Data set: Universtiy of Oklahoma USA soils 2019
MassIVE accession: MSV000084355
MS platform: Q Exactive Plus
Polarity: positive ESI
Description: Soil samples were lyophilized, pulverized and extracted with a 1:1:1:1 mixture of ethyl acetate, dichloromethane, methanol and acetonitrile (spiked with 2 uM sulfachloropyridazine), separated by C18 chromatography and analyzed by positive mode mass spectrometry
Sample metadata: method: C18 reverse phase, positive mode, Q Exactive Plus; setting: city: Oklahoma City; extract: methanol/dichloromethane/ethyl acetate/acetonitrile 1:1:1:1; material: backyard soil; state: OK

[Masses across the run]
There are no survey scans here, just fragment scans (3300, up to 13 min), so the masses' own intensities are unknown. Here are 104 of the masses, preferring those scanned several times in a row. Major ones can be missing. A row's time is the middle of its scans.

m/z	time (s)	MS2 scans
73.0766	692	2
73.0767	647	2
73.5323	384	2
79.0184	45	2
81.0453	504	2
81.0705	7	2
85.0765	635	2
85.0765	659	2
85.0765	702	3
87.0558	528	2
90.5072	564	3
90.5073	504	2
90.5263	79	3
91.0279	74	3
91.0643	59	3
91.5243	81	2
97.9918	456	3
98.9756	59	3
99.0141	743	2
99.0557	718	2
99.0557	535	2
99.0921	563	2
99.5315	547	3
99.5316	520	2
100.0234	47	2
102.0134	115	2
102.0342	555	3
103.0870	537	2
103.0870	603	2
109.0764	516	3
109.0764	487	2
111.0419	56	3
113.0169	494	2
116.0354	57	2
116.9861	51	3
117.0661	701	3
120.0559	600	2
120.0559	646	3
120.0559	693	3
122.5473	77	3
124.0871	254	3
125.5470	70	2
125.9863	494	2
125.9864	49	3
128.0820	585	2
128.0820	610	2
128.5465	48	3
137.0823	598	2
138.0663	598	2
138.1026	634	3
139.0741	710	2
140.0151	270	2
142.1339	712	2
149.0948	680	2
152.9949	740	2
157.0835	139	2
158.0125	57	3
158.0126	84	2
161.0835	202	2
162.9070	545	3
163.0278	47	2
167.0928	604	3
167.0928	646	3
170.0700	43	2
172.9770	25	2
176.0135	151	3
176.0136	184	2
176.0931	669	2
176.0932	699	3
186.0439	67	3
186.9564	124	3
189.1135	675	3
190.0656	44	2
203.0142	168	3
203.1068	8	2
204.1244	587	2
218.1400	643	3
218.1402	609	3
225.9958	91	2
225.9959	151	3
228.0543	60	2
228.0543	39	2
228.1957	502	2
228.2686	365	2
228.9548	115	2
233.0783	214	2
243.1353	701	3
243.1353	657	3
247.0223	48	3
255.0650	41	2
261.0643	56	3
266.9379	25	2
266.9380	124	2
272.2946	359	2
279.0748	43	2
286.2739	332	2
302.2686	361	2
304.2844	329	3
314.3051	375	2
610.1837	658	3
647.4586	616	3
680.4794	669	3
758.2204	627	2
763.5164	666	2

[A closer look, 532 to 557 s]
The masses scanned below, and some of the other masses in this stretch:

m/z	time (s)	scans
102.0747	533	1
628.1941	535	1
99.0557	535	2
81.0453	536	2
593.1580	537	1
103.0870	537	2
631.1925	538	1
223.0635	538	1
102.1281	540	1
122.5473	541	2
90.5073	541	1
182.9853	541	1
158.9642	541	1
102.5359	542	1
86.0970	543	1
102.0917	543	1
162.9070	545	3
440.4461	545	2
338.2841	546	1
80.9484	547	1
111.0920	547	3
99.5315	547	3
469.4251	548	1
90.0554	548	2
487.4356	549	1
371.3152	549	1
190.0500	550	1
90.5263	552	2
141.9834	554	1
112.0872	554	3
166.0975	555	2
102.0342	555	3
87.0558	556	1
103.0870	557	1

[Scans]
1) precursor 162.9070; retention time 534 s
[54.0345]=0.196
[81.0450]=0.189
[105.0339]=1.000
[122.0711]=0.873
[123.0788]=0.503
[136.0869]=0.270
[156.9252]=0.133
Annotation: No annotation.

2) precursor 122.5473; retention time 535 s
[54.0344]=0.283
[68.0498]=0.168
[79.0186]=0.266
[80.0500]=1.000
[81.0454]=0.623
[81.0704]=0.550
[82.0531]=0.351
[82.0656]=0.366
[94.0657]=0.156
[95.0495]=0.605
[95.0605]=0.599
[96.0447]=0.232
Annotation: Unknown.

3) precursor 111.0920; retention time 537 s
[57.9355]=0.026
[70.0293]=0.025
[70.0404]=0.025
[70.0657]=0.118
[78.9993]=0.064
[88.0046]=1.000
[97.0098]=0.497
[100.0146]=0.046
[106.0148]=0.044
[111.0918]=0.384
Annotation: The ion is C6H11N2+. A better scan would help confirm this. Some main peaks are unassigned, so the spectrum may be mixed.

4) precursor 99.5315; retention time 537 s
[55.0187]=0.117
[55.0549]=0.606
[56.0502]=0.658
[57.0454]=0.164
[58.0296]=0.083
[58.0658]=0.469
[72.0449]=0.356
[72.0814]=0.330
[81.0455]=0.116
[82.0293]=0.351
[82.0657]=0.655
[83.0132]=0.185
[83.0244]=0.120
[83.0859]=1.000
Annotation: No annotation.

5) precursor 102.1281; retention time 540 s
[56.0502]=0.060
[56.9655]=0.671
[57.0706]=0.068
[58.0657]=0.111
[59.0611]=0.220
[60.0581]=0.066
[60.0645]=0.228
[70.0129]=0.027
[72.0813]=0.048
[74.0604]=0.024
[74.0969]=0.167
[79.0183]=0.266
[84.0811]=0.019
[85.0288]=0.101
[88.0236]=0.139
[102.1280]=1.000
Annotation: Ion formula probably C6H16N+.

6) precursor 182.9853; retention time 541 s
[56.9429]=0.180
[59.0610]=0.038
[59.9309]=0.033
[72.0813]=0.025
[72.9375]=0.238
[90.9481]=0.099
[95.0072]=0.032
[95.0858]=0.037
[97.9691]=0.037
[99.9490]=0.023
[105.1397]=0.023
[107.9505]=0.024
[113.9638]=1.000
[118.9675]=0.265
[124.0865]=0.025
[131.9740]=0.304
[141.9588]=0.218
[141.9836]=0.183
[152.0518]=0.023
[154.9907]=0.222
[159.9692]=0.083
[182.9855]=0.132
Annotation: Reads as inorganic or metal-containing ion. Estimated probability 0.80.

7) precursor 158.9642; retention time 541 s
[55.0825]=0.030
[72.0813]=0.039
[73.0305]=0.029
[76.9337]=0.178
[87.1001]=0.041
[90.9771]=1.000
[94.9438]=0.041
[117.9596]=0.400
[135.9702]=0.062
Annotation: Reads as salt cluster ion. Estimated probability 0.80.

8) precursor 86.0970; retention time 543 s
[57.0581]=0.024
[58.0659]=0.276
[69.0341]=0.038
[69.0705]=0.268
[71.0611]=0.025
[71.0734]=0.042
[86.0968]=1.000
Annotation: Likely formula C5H11N ([M+H]+, ion C5H12N+). Estimated probability 0.77.
Peaks:
  58.0659: C3H8N+ (C2H4 lost)
  69.0705: C5H9+ (NH3 lost)
  86.0968: C5H12N+ (precursor)
Ranked candidates for C5H11N [M+H]+:
  2-ethyl-3-methylaziridine, CCC1NC1C, p=18%
  2-ethyl-2-methylaziridine, CCC1(C)CN1, p=13%
  Piperidine, C1CCNCC1, p=12%
  3-methylbut-3-en-2-amine, C=C(C)C(C)N, p=9%
  3-methylbut-1-en-1-amine, CC(C)C=CN, p=8%
  none of these, p=40%

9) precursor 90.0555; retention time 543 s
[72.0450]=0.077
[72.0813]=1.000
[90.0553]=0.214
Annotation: The ion is C3H8NO2+. Some main peaks are unassigned, so the spectrum may be mixed.

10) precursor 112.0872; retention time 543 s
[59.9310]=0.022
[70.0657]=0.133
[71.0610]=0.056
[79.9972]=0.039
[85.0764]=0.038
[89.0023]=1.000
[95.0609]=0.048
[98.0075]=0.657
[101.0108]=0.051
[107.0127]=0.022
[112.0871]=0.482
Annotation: Likely formula C5H9N3 ([M+H]+, ion C5H10N3+). Some main peaks are unassigned, so the spectrum may be mixed.

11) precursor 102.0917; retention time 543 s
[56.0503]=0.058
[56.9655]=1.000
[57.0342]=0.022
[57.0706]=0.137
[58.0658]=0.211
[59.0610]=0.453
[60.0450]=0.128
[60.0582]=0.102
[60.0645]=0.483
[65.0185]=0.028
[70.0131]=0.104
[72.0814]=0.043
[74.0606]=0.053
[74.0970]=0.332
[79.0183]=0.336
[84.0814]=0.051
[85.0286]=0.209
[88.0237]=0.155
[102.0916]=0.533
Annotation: The ion is C5H12NO+.

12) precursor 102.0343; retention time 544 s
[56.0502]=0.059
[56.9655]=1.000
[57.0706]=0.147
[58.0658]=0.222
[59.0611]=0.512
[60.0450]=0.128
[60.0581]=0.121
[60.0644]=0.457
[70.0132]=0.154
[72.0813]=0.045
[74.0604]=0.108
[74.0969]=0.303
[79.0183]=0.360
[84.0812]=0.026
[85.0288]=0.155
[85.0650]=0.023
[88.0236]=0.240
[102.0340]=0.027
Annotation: Not annotated.

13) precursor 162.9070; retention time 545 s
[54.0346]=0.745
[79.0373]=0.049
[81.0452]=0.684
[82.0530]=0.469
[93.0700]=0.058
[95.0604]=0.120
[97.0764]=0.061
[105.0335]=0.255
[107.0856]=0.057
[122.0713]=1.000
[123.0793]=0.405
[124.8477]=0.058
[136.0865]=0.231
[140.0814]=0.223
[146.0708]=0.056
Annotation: No annotation.

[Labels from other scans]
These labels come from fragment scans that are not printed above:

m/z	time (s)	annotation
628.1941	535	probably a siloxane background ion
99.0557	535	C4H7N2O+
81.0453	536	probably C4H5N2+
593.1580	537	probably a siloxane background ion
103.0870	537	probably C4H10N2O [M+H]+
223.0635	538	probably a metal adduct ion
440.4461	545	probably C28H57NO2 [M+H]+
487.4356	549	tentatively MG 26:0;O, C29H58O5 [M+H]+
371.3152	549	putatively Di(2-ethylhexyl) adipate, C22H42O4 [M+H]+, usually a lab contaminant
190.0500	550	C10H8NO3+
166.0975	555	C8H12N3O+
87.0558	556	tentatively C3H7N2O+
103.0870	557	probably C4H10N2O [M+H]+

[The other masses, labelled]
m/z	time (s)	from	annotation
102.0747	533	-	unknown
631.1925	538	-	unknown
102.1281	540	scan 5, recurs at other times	tentatively C6H16N+ (perhaps background, or a peak's tail)
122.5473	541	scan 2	unknown
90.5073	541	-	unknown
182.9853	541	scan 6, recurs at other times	probably an inorganic or metal-containing ion (perhaps background, or a peak's tail)
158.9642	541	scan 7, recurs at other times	probably a salt cluster ion (perhaps background, or a peak's tail)
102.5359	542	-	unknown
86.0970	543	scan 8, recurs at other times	probably C5H11N [M+H]+ (perhaps background, or a peak's tail)
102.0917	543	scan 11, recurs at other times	probably C5H12NO+ (perhaps background, or a peak's tail)
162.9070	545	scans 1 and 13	unknown
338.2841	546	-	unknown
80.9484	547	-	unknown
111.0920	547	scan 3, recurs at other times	probably C6H11N2+ (the spectrum may be mixed) (perhaps background, or a peak's tail)
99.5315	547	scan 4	unknown
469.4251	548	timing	probably [M+H-H2O]+ of the molecule that gives 487.4356 (tentatively MG 26:0;O)
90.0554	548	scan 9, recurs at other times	probably C3H8NO2+ (the spectrum may be mixed) (perhaps background, or a peak's tail)
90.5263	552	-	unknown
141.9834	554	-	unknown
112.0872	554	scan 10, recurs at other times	probably C5H9N3 [M+H]+ (the spectrum may be mixed) (perhaps background, or a peak's tail)
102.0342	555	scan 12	unknown

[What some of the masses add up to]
- At 549 s, 2 masses probably come from one molecule, tentatively MG 26:0;O (C29H58O5): 487.4356 [M+H]+ and 469.4251 [M+H-H2O]+.